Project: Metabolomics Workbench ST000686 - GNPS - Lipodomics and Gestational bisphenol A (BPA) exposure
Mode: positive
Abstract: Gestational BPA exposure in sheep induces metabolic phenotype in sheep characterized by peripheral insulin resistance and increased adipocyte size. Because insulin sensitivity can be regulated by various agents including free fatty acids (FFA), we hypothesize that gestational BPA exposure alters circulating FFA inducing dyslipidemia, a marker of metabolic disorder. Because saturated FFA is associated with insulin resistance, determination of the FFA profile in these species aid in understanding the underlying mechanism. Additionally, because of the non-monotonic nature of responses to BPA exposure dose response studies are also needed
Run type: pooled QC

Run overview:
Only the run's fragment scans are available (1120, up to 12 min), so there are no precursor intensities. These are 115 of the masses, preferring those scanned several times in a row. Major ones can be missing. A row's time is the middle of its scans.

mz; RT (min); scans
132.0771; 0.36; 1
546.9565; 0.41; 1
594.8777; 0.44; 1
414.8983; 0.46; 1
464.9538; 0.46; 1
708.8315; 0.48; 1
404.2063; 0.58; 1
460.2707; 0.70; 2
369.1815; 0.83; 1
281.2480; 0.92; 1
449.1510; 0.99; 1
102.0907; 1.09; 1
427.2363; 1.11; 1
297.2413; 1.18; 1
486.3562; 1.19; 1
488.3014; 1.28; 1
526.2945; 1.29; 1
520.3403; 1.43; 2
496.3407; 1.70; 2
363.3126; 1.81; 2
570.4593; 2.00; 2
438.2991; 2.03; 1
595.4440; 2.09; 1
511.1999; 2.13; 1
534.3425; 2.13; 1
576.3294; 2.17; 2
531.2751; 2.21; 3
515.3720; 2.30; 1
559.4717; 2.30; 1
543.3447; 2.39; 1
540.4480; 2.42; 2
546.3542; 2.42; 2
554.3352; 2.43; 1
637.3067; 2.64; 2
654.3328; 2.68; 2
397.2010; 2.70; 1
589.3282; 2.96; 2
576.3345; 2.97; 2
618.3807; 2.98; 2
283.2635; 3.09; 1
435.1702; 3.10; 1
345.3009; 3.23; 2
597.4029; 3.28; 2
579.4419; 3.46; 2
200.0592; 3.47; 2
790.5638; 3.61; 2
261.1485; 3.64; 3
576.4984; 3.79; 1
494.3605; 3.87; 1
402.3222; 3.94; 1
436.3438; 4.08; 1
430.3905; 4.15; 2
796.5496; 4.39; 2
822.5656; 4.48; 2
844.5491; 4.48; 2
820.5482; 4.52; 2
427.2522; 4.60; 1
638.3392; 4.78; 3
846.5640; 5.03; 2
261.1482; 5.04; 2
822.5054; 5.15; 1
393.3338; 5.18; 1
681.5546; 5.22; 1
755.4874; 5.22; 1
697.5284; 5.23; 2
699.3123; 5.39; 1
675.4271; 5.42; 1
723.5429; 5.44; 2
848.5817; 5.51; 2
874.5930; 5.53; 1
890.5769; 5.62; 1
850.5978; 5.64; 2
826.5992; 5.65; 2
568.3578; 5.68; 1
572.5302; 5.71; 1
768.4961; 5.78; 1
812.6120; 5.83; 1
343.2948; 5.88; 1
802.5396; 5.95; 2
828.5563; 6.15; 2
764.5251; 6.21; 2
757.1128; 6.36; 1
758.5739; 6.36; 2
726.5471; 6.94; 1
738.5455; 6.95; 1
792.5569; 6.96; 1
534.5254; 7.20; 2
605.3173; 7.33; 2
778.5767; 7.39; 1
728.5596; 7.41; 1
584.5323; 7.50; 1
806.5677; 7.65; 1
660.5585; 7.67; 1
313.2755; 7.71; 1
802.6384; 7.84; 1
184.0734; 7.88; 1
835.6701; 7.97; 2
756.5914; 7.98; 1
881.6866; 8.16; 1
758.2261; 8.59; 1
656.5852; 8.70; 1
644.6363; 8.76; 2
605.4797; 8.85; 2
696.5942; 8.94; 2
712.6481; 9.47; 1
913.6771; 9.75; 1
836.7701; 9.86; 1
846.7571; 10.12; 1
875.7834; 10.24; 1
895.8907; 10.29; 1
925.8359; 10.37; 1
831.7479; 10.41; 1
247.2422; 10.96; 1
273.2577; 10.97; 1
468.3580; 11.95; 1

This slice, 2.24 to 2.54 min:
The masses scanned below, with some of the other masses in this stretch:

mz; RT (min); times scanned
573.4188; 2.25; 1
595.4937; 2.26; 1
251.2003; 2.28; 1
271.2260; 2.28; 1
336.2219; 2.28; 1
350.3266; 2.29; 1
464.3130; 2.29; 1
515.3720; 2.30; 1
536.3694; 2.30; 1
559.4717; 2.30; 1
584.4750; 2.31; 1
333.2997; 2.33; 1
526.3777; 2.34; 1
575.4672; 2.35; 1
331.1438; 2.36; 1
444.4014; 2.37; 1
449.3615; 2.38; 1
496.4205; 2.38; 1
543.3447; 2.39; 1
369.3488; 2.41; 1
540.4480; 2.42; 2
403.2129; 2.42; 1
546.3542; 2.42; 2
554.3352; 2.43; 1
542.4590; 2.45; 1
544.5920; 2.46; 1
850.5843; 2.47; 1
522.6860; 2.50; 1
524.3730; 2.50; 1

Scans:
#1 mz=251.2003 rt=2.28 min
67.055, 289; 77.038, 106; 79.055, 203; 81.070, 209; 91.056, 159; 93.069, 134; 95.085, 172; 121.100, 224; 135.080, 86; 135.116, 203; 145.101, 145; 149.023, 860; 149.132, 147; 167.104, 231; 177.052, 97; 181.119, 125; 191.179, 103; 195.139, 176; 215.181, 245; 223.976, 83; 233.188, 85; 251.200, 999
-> Ion formula C16H27O2+; adduct and structure open.

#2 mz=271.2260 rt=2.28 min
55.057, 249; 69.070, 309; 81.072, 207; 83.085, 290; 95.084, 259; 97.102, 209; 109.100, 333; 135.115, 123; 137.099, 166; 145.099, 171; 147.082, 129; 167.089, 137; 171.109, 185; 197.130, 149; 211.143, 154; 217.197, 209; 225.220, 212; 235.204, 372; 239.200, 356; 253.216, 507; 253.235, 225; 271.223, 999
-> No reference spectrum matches. Tentative formulas, best first: C16H31O3+ 0.86. Assuming C16H31O3+: assigned product ions: 253.216 C16H29O2+, 239.200 C15H27O2+, 235.204 C16H27O+, 225.220 C15H29O+, 109.100 C8H13+, 97.102 C7H13+, 95.084 C7H11+, 83.085 C6H11+, 69.070 C5H9+. Mass differences fit 2 H2O to 235.204, CH2O2 to 225.220.

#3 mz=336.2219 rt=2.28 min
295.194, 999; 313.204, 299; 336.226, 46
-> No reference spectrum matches. Tentative formulas, best first: C16H34NO4S+ 0.23.

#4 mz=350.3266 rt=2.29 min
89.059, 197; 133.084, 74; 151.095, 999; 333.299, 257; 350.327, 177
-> Tentatively 2-[2-(2-tridecoxyethoxy)ethoxy]ethanol, CCCCCCCCCCCCCOCCOCCOCCO or a related isomer (C19H40O4, [M+NH4]+). (p = 0.51). Likely class: Organooxygen compounds.
Peaks: 350.327: C19H44NO4+ (precursor); 333.299: C19H41O4+; 151.095: C6H15O4+

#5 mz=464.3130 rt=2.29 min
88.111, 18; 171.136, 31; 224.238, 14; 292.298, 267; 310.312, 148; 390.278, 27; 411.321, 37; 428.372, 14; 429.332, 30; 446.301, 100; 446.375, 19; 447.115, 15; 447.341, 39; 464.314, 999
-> [M+H]+ of LPE O-18:2, C23H46NO6P. (p = 0.91).
Peaks: 464.314: C23H47NO6P+ (precursor); 446.301: C23H45NO5P+; 390.278: C20H41NO4P+; 310.312: C20H40NO+; 292.298: C20H38N+; 224.238: C15H30N+; 171.136: C10H19O2+; 88.111: C5H14N+

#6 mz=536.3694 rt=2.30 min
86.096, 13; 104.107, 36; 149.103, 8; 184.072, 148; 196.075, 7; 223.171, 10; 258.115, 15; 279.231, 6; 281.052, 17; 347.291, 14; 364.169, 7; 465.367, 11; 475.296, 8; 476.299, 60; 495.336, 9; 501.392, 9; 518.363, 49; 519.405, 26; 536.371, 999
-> lysophosphatidylcholine; LPC 19:1; C27H54NO7P; [M+H]+.
Peaks: 536.371: C27H55NO7P+ (precursor); 518.363: C27H53NO6P+; 465.367: C25H54O5P+; 279.231: C18H31O2+; 196.075: C13H10NO+; 184.072: C5H15NO4P+; 104.107: C5H14NO+; 86.096: C5H12N+

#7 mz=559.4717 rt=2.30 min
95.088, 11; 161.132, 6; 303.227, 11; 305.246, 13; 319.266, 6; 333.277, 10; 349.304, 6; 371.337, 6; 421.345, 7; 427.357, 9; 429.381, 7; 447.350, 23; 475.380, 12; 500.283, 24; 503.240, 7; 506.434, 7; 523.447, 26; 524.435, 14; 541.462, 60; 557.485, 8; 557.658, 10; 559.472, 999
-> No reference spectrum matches. No formula scored well. Mass differences fit 2 H2O to 523.447. Fragments with one fitting formula: 161.132 C12H17+.

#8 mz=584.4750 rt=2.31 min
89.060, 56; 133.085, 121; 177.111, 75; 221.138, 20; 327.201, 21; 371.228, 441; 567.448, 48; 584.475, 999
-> C30H66NO9+; most likely C30H62O9 as [M+NH4]+. No structure assigned. (p = 0.81).
Ranked candidates for C30H62O9 [M+NH4]+: CCCCCCCCCCCCCCOCCOCCOCCOCCOCCOCCOCCOCCO 0.43; CCCCCCCCCCCCC(C)OCCOCCOCCOCCOCCOCCOCCOCCO (in silico) 0.05; none of these 0.52
Peaks: 584.475: C30H66NO9+ (precursor); 567.448: C30H63O9+; 371.228: C16H35O9+; 327.201: C14H31O8+; 221.138: C10H21O5+; 177.111: C8H17O4+; 133.085: C6H13O3+; 89.060: C4H9O2+

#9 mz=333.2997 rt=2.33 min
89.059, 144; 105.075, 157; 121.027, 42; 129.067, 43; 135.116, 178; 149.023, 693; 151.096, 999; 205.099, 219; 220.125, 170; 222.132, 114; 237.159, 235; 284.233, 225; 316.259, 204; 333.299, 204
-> Comes out with scan 4, and together they fit one molecule, C19H40O4, as [M+NH4]+ there and [M+H]+ here. That would make the ion C19H41O4+.

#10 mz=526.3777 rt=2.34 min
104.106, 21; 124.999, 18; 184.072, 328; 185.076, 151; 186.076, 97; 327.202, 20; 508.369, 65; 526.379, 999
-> Best ion formula, uncertain: C26H55NO7P+. What was isolated is the M+2 isotope of that ion. (p = 0.74)

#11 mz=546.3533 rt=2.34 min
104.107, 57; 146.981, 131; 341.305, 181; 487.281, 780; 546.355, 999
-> LPC 18:0, C26H54NO7P, [M+Na]+ (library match). Branching and the place of the chain on the backbone are not determined.
Peaks: 546.355: C26H54NNaO7P+ (precursor); 487.281: C23H45NaO7P+; 341.305: C21H41O3+; 146.981: C2H5NaO4P+; 104.107: C5H14NO+

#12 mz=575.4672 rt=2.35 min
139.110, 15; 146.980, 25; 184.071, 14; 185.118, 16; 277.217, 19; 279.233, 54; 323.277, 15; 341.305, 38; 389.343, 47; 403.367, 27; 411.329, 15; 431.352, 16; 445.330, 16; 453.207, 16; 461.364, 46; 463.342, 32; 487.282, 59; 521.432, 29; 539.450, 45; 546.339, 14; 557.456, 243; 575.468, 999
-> Best ion formula, uncertain: C36H63O5+. (p = 0.80).
Peaks: 575.468: C36H63O5+ (precursor); 557.456: C36H61O4+; 521.432: C36H57O2+; 463.342: C28H47O5+; 461.364: C29H49O4+; 445.330: C28H45O4+; 431.352: C28H47O3+; 389.343: C26H45O2+; 341.305: C21H41O3+; 277.217: C18H29O2+; 185.118: C10H17O3+

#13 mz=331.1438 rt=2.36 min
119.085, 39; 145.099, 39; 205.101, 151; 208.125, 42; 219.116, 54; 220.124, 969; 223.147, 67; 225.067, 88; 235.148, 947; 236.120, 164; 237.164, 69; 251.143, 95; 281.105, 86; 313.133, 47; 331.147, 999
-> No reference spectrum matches. Tentative formulas, best first: C18H20FN2O3+ 0.45.

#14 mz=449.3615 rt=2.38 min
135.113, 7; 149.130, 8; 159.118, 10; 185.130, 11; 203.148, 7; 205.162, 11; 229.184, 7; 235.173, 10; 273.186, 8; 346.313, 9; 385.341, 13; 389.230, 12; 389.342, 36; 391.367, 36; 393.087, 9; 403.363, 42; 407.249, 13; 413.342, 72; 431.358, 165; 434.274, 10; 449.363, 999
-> Best ion formula, uncertain: C28H49O4+. A better scan would help confirm this.

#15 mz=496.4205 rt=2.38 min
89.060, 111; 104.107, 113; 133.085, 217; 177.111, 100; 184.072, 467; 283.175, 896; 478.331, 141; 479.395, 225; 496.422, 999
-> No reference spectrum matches. No formula scored well. Fragments with one fitting formula: 104.107 C5H14NO+, 89.060 C4H9O2+.

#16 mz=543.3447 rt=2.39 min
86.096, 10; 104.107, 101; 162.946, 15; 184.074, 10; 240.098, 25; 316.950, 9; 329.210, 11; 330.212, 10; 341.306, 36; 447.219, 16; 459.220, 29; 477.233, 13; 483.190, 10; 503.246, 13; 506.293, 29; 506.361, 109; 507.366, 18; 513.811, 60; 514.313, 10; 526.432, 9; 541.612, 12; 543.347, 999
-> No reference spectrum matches. No formula scored well. Fragments with one fitting formula: 104.107 C5H14NO+, 86.096 C5H12N+. Commonly read as 104.107 (choline), though other structures fit.

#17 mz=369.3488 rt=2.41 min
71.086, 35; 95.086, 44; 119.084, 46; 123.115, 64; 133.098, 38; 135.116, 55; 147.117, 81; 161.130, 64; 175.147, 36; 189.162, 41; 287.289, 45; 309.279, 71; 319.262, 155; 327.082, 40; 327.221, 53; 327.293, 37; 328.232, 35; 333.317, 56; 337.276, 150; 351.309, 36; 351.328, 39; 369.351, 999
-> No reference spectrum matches. No formula scored well. Fragments with one fitting formula: 147.117 C11H15+, 95.086 C7H11+, 71.086 C5H11+.

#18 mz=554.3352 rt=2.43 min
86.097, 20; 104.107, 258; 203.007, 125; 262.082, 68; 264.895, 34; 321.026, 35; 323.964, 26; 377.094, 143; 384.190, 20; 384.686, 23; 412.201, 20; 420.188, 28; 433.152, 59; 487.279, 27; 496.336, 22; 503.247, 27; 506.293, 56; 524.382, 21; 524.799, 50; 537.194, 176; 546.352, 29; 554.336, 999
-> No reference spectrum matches. No formula scored well. Fragments with one fitting formula: 104.107 C5H14NO+, 86.097 C5H12N+. Commonly read as 104.107 (choline), though other structures fit.

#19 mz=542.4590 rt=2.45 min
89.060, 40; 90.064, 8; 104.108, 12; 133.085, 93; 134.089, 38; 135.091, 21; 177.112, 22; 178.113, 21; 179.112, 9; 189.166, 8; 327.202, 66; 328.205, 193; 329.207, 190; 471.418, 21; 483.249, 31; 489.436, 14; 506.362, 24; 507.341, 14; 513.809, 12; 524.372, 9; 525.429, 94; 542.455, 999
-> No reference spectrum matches. No formula scored well. Mass differences fit NH3 to 525.429. Fragments with one fitting formula: 89.060 C4H9O2+. Commonly read as 89.060 (polyethylene glycol unit), though other structures fit.

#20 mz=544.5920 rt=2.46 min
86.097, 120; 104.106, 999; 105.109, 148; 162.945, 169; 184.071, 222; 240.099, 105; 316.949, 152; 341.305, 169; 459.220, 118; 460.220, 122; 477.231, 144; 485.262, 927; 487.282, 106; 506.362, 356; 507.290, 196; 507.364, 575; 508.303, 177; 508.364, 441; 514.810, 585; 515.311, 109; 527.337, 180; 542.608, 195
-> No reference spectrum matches. No formula scored well. Fragments with one fitting formula: 104.106 C5H14NO+, 86.097 C5H12N+. Commonly read as 104.106 (choline), though other structures fit.

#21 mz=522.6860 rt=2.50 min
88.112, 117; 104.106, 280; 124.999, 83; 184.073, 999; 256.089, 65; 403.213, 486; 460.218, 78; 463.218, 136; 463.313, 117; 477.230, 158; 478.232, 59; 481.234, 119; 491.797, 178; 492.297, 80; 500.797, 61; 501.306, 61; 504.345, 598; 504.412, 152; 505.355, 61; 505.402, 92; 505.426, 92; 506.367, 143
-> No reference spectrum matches. No formula scored well. Fragments with one fitting formula: 104.106 C5H14NO+, 88.112 C5H14N+. Commonly read as 104.106 (choline), though other structures fit.

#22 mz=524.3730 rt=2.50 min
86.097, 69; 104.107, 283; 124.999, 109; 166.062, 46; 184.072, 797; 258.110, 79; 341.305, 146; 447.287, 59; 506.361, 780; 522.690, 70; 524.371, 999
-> Appears at about the same time as scan 11, and together they fit one molecule, C26H54NO7P, as [M+Na]+ there and [M+H]+ here. LPC 18:0, C26H54NO7P, [M+H]+; lysophosphatidylcholine by its class-specific fragments.
Peaks: 524.371: C26H55NO7P+ (precursor); 506.361: C26H53NO6P+; 447.287: C23H44O6P+; 341.305: C21H41O3+; 258.110: C8H21NO6P+; 184.072: C5H15NO4P+; 166.062: C5H13NO3P+; 124.999: C2H6O4P+; 104.107: C5H14NO+; 86.097: C5H12N+

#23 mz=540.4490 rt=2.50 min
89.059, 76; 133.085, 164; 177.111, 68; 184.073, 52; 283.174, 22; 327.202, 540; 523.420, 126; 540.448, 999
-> C28H62NO8+; most likely C28H58O8 as [M+NH4]+. No structure assigned. (p = 0.87).
Ranked candidates for C28H58O8 [M+NH4]+: CCCCCCCCCCCCCCOCCOCCOCCOCCOCCOCCOCCO 0.26; CCCCCCCCCCCCC(C)OCCOCCOCCOCCOCCOCCOCCO (in silico) 0.06; none of these 0.68
Peaks: 540.448: C28H62NO8+ (precursor); 523.420: C28H59O8+; 327.202: C14H31O8+; 283.174: C12H27O7+

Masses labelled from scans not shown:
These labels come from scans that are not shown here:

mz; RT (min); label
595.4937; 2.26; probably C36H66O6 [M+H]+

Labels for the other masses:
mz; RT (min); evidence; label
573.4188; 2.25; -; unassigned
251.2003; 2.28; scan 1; probably C16H27O2+
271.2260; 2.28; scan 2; unassigned
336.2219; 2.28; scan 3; unassigned
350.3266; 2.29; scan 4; tentatively 2-[2-(2-tridecoxyethoxy)ethoxy]ethanol or an isomer, C19H40O4 [M+NH4]+, usually a lab contaminant
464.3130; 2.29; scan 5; LPE O-18:2, C23H46NO6P [M+H]+
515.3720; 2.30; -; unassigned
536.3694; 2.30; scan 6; LPC 19:1, C27H54NO7P [M+H]+
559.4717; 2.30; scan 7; unassigned
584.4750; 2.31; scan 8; probably C30H62O9 [M+NH4]+
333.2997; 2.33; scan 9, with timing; probably [M+H]+ of the molecule that gives 350.3266 (tentatively 2-[2-(2-tridecoxyethoxy)ethoxy]ethanol or an isomer), usually a lab contaminant
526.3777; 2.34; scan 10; perhaps an isotope peak of C26H55NO7P+
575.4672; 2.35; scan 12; tentatively C36H63O5+
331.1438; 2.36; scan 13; unassigned
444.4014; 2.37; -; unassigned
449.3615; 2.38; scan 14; tentatively C28H49O4+
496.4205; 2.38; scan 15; unassigned
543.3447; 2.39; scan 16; unassigned
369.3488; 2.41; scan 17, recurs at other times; unassigned (perhaps background, or a peak's tail)
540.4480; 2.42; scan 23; probably C28H58O8 [M+NH4]+
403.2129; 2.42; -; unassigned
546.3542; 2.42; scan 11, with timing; probably [M+Na]+ of the molecule that gives 524.3730 (LPC 18:0)
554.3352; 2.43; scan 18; unassigned
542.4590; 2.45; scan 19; unassigned
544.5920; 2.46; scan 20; unassigned
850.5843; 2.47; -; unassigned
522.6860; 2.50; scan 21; unassigned
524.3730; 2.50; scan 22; LPC 18:0, C26H54NO7P [M+H]+

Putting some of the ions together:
- At 2.29 min, 2 masses probably come from one molecule, tentatively 2-[2-(2-tridecoxyethoxy)ethoxy]ethanol or an isomer (C19H40O4), usually a lab contaminant: 350.3266 [M+NH4]+ and 333.2997 [M+H]+.
- At 2.50 min, 2 masses probably come from one molecule, LPC 18:0 (C26H54NO7P): 524.3730 [M+H]+ and 546.3542 [M+Na]+.